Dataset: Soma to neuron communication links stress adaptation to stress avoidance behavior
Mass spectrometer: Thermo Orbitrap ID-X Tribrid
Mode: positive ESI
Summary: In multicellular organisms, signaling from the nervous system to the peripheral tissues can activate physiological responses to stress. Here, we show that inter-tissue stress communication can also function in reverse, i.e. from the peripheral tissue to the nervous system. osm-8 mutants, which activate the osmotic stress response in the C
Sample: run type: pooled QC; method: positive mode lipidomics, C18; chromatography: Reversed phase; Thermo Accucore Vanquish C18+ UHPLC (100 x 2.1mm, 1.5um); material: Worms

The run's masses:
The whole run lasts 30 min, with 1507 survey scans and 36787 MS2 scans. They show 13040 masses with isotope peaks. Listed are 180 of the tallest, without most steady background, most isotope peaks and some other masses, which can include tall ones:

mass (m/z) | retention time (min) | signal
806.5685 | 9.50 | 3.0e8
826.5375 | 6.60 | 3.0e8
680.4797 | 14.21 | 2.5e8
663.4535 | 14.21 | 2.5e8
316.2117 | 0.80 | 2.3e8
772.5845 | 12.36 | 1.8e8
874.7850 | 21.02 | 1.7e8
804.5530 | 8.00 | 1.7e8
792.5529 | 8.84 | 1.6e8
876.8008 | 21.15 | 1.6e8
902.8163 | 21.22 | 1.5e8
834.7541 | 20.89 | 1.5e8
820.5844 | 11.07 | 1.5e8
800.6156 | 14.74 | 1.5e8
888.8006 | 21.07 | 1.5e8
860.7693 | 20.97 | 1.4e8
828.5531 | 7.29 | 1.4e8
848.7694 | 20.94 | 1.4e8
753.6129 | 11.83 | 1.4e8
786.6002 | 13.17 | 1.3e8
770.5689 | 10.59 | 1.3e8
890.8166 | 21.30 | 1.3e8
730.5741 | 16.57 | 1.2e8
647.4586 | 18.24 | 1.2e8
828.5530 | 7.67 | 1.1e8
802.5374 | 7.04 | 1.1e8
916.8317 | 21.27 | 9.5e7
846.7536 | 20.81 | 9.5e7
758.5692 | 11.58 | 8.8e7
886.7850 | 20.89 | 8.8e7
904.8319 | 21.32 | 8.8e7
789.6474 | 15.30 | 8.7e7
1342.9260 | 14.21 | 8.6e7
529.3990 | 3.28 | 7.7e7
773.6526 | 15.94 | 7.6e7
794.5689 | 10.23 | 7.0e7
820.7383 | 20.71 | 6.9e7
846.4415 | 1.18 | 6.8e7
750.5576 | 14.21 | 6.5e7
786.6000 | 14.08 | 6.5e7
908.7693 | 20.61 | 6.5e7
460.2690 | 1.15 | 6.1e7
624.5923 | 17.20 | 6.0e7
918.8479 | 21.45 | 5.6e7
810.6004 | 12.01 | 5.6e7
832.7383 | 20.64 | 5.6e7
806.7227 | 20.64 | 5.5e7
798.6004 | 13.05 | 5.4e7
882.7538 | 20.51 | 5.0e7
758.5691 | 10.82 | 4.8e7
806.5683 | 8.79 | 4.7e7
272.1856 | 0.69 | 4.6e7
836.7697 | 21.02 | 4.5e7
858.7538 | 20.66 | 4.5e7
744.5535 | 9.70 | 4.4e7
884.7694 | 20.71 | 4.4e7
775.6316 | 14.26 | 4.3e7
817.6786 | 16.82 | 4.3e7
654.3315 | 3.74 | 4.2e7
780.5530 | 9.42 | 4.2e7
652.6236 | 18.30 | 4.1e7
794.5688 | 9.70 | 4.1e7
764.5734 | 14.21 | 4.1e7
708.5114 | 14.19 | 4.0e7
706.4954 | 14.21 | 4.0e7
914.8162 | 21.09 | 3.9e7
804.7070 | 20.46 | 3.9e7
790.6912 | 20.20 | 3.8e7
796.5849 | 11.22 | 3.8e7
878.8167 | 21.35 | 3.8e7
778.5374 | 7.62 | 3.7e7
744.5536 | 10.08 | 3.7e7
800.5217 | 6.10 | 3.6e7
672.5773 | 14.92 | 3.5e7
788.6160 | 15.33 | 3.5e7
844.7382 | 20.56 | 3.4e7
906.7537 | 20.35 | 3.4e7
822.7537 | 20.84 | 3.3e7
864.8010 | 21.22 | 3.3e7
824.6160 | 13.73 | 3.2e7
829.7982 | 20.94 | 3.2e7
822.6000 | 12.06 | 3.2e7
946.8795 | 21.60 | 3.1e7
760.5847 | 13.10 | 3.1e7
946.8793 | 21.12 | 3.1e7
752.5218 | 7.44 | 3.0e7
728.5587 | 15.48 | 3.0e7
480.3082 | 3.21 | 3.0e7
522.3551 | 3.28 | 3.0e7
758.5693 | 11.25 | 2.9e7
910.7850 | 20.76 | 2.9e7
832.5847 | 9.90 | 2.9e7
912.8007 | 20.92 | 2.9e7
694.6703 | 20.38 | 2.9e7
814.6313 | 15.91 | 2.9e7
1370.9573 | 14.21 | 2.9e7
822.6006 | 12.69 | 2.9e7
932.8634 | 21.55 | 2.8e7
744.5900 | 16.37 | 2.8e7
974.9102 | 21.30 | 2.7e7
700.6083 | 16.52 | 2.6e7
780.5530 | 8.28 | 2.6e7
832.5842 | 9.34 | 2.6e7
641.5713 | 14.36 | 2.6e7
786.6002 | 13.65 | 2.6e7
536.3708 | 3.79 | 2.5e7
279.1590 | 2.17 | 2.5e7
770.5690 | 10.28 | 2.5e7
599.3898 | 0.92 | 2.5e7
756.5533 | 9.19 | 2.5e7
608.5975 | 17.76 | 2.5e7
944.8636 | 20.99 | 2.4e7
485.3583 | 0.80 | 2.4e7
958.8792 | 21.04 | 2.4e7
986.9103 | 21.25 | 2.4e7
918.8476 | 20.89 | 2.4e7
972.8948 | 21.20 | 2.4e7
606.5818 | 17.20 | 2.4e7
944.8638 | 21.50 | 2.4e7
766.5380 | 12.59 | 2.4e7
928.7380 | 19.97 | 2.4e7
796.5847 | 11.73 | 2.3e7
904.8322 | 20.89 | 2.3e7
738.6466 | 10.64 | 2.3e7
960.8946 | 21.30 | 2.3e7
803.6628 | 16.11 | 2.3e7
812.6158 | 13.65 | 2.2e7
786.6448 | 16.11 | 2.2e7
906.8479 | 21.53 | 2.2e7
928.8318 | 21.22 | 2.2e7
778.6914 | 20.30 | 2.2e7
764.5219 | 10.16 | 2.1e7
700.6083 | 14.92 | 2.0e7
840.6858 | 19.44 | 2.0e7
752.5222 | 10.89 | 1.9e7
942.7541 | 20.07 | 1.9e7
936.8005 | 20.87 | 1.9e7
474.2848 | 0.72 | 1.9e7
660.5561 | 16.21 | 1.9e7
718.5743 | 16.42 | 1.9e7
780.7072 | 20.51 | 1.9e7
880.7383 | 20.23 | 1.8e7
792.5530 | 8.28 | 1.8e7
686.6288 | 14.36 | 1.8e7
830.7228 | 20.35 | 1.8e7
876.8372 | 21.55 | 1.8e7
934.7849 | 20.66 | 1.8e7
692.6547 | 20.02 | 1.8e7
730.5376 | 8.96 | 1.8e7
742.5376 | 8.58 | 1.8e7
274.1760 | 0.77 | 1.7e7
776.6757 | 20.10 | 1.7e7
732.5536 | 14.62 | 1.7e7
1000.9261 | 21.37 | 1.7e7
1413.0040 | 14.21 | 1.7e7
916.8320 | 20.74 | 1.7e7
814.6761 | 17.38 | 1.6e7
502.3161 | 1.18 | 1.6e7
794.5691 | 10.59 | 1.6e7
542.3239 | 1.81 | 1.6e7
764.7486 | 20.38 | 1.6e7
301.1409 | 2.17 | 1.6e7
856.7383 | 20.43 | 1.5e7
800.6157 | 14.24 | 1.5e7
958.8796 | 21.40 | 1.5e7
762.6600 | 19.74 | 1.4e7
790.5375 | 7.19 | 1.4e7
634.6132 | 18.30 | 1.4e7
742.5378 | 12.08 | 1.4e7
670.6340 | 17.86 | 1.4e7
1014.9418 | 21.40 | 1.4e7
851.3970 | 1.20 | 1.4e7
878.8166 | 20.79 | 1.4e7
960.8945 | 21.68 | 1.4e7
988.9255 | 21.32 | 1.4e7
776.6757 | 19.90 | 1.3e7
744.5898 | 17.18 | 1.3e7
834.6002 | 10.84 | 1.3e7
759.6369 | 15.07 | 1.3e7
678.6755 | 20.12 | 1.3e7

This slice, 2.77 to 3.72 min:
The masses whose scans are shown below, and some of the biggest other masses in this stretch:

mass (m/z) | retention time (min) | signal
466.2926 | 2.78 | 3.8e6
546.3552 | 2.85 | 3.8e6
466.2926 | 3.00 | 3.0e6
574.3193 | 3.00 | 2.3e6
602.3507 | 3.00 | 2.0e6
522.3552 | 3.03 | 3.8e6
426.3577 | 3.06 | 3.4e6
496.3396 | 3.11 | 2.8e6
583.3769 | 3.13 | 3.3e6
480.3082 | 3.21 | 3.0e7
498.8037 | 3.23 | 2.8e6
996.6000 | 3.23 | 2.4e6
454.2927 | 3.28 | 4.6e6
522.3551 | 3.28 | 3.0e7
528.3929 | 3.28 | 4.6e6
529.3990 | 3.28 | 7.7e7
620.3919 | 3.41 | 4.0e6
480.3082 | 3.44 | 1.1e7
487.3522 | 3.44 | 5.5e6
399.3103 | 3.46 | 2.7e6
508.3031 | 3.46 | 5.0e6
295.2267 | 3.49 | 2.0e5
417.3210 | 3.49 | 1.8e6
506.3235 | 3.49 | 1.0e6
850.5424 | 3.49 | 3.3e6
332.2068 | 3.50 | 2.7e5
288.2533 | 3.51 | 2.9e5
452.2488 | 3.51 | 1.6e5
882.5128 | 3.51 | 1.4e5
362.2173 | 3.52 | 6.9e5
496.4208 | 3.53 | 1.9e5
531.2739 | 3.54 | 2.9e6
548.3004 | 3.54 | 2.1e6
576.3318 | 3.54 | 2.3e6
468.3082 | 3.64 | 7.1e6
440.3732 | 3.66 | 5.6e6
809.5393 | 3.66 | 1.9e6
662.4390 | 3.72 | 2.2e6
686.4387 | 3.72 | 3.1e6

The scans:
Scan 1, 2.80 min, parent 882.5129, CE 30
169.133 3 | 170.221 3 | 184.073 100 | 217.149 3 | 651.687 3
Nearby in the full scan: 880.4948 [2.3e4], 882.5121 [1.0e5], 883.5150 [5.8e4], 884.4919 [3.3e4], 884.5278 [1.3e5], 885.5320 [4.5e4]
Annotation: Ion formula probably C46H77NO13P+. (p = 0.54).
Annotated peaks: 184.073 = C5H15NO4P+

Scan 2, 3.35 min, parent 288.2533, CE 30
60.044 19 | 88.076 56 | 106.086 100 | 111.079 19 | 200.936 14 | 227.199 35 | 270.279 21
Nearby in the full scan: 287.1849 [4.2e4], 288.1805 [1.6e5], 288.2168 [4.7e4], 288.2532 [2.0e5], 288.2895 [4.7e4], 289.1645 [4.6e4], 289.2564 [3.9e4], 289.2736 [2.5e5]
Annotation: Lauryl diethanolamide, CCCCCCCCCCCC(=O)N(CCO)CCO or a close isomer (C16H33NO3, [M+H]+). (p = 0.96). Likely class: Fatty Acyls.
Annotated peaks: 60.044 = C2H6NO+; 88.076 = C4H10NO+; 106.086 = C4H12NO2+; 111.079 = C7H11O+; 227.199 = C14H27O2+ (loss of C2H7NO)
Structure candidates for C16H33NO3 [M+H]+, most likely first: Lauryl diethanolamide, CCCCCCCCCCCC(=O)N(CCO)CCO 0.15; other 0.85

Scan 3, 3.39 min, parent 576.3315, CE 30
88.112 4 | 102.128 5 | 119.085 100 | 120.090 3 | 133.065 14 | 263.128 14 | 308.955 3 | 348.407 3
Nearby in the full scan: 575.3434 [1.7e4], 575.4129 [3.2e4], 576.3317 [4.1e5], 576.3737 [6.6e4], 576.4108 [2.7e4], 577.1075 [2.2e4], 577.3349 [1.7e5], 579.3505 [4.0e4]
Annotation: Candidate ion formulas, none certain: C35H46NO6+, score 0.81. Under C35H46NO6+: fragment formulas: 263.128 C15H19O4+, 133.065 C9H9O+, 119.085 C9H11+, 102.128 C6H16N+. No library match.

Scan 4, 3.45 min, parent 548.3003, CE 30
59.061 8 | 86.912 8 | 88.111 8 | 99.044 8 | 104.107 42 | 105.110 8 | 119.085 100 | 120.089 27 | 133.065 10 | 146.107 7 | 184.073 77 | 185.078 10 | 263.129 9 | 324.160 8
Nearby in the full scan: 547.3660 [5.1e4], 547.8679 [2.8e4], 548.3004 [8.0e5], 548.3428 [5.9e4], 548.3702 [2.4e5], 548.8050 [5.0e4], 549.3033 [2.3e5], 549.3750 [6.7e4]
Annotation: Low-mass fragments fit 119.085 C9H11+, 104.107 C5H14NO+, 99.044 C5H7O2+, 59.061 C2H7N2+. Possible markers: 104.107 (choline). Formula: undetermined. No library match.

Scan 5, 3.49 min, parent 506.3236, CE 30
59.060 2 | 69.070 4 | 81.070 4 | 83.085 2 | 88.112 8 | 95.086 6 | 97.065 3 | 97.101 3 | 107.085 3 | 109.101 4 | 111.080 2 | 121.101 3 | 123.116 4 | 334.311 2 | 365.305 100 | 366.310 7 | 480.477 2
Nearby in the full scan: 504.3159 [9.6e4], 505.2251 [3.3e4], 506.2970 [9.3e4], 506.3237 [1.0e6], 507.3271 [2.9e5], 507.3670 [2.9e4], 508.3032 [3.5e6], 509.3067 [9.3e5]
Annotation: Level 3: LPE 20:2 | C25H48NO7P | [M+H]+.
Annotated peaks: 88.112 = C5H14N+; 95.086 = C7H11+; 109.101 = C8H13+; 365.305 = C23H41O3+

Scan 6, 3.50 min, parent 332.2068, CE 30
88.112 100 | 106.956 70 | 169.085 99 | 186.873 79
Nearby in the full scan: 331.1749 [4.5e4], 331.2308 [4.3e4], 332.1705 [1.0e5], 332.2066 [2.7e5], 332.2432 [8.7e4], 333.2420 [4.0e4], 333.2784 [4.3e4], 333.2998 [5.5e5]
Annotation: Ion formula probably C16H30NO6+. A better scan would help confirm this. (p = 0.88).
Annotated peaks: 88.112 = C5H14N+; 169.085 = C9H13O3+

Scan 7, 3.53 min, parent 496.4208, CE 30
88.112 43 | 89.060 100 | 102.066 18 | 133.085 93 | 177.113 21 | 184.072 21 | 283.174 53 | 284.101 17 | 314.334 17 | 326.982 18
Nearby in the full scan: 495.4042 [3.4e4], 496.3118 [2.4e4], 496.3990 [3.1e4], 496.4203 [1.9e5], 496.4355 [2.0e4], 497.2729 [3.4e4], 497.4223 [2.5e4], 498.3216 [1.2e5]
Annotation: The ion is C26H58NO7+. (p = 0.92).
Annotated peaks: 283.174 = C12H27O7+

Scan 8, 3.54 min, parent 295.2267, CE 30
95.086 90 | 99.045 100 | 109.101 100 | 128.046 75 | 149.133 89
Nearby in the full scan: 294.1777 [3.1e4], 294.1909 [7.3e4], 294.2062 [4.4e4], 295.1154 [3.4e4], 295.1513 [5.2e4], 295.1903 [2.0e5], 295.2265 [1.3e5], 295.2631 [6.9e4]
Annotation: Ion formula probably C18H31O3+. (p = 0.54) The spectrum may be mixed.
Annotated peaks: 95.086 = C7H11+; 99.045 = C5H7O2+; 109.101 = C8H13+; 149.133 = C11H17+
Structure candidates for C18H30O3 [M+H]+, most likely first: colneleic acid, CCCCCC=CC=COC=CCCCCCCC(=O)O 0.14; other 0.86

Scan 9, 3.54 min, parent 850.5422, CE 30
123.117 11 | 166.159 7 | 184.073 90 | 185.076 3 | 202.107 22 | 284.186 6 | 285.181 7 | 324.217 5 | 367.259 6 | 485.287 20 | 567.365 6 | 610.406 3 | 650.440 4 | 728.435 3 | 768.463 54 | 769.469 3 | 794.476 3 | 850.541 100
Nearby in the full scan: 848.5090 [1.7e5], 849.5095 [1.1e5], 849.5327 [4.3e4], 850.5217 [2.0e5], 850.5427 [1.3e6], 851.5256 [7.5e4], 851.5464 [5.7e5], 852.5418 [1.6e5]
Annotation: Low-mass fragments fit 166.159 C11H20N+, 123.117 C9H15+. Formula: undetermined. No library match.

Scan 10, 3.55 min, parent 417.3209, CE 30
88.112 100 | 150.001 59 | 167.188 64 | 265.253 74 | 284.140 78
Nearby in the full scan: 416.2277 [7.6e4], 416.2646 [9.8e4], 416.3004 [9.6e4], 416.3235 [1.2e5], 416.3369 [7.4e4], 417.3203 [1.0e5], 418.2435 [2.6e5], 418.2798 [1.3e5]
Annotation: Ion formula probably C23H45O6+. Another ion of the same compound would help confirm this. Some main peaks are unassigned, so the spectrum may be mixed. The spectrum may be mixed.

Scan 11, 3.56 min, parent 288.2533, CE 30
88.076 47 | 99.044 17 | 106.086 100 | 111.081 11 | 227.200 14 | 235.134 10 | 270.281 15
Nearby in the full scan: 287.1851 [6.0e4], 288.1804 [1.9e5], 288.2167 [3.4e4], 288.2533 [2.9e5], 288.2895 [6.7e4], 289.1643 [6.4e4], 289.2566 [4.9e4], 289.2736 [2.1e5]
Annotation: Lauryl diethanolamide, CCCCCCCCCCCC(=O)N(CCO)CCO or a close isomer (C16H33NO3, [M+H]+). (p = 0.96). Likely class: Fatty Acyls.
Annotated peaks: 88.076 = C4H10NO+; 99.044 = C5H7O2+; 106.086 = C4H12NO2+; 111.081 = C7H11O+; 227.200 = C14H27O2+ (loss of C2H7NO)
Structure candidates for C16H33NO3 [M+H]+, most likely first: Lauryl diethanolamide, CCCCCCCCCCCC(=O)N(CCO)CCO 0.15; other 0.85

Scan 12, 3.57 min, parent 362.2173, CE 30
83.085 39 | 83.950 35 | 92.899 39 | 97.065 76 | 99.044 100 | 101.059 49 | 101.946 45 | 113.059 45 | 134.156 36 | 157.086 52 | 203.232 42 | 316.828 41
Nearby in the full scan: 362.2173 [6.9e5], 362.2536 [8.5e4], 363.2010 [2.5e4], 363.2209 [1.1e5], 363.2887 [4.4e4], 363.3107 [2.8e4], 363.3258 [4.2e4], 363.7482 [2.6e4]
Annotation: Ion formula probably C17H32NO7+. (p = 0.73).
Annotated peaks: 83.085 = C6H11+; 97.065 = C6H9O+; 99.044 = C5H7O2+; 101.059 = C5H9O2+; 113.059 = C6H9O2+; 157.086 = C8H13O3+
Structure candidates for C17H28O7 [M+NH4]+, most likely first: [6-oxo-6-(2-prop-2-enoyloxyethoxy)hexyl] 6-hydroxyhexanoate, C=CC(=O)OCCOC(=O)CCCCCOC(=O)CCCCCO 0.14; other 0.86

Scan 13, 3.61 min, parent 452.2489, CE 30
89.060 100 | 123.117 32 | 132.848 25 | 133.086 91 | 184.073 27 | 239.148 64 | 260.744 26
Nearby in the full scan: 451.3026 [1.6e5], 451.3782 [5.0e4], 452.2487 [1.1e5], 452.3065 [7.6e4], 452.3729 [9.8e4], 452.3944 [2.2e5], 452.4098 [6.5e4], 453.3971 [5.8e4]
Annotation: Low-mass fragments fit 133.086 C6H13O3+, 89.060 C4H9O2+. Possible markers: 133.086 (polyethylene glycol unit), 89.060 (polyethylene glycol unit). Candidate ion formulas, none certain: C20H38NO10+, score 0.38. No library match. The spectrum may be mixed.

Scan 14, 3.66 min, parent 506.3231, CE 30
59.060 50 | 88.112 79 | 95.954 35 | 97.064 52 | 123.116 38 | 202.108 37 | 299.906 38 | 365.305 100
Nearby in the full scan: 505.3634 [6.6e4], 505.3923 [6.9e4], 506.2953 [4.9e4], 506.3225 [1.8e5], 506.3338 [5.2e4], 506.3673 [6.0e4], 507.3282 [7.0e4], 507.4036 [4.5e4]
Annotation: LPE 20:2, C25H48NO7P, [M+H]+; lysophosphatidylethanolamine by its class-specific fragments.
Annotated peaks: 88.112 = C5H14N+; 97.064 = C6H9O+; 123.116 = C9H15+; 365.305 = C23H41O3+

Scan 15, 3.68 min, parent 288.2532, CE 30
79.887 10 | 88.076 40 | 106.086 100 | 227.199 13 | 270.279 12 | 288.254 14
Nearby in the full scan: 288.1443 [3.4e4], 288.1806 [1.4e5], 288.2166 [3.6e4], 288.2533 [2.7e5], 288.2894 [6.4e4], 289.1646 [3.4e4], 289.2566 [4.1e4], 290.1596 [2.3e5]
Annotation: Lauryl diethanolamide, CCCCCCCCCCCC(=O)N(CCO)CCO or a close isomer (C16H33NO3, [M+H]+). (p = 0.98). Likely class: Fatty Acyls.
Annotated peaks: 88.076 = C4H10NO+; 106.086 = C4H12NO2+; 288.254 = C16H34NO3+ precursor
Structure candidates for C16H33NO3 [M+H]+, most likely first: Lauryl diethanolamide, CCCCCCCCCCCC(=O)N(CCO)CCO 0.16; other 0.84

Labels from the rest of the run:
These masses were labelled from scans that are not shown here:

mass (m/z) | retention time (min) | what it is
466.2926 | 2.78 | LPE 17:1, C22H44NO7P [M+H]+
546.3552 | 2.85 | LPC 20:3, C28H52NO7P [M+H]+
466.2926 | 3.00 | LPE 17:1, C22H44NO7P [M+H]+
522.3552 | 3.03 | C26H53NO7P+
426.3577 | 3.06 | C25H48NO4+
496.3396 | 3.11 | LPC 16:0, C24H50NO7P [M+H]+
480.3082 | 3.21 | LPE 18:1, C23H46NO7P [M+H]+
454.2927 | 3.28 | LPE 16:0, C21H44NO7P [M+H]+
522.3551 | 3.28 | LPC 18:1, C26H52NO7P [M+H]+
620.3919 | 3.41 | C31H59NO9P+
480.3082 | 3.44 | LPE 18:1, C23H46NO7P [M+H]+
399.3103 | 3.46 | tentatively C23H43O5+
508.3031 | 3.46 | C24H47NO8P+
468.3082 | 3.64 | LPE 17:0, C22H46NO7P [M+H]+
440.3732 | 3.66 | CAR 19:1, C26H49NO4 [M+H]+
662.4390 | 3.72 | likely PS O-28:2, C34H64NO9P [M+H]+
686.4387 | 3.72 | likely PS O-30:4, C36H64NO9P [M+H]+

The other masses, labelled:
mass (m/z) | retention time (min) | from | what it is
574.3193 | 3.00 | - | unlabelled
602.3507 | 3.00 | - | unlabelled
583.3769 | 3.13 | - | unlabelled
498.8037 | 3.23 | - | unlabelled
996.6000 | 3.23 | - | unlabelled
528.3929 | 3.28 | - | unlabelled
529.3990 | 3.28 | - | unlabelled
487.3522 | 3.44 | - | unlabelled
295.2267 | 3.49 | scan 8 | tentatively C18H31O3+ (the spectrum may be mixed)
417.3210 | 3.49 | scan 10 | tentatively C23H45O6+ (the spectrum may be mixed)
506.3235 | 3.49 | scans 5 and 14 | LPE 20:2, C25H48NO7P [M+H]+
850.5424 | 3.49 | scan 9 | unlabelled
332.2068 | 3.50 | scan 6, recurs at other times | tentatively C16H30NO6+ (perhaps background, or a peak's tail)
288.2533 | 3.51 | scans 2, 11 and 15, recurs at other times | Lauryl diethanolamide or an isomer, C16H33NO3 [M+H]+, usually a lab contaminant (perhaps background, or a peak's tail)
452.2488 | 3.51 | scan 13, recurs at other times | unlabelled (perhaps background, or a peak's tail)
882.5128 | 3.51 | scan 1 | tentatively C46H77NO13P+
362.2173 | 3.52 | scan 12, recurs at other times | tentatively C17H32NO7+ (perhaps background, or a peak's tail)
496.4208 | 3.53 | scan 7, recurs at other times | C26H58NO7+ (perhaps background, or a peak's tail)
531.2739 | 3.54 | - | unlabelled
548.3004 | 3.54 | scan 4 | unlabelled
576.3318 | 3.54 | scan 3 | unlabelled
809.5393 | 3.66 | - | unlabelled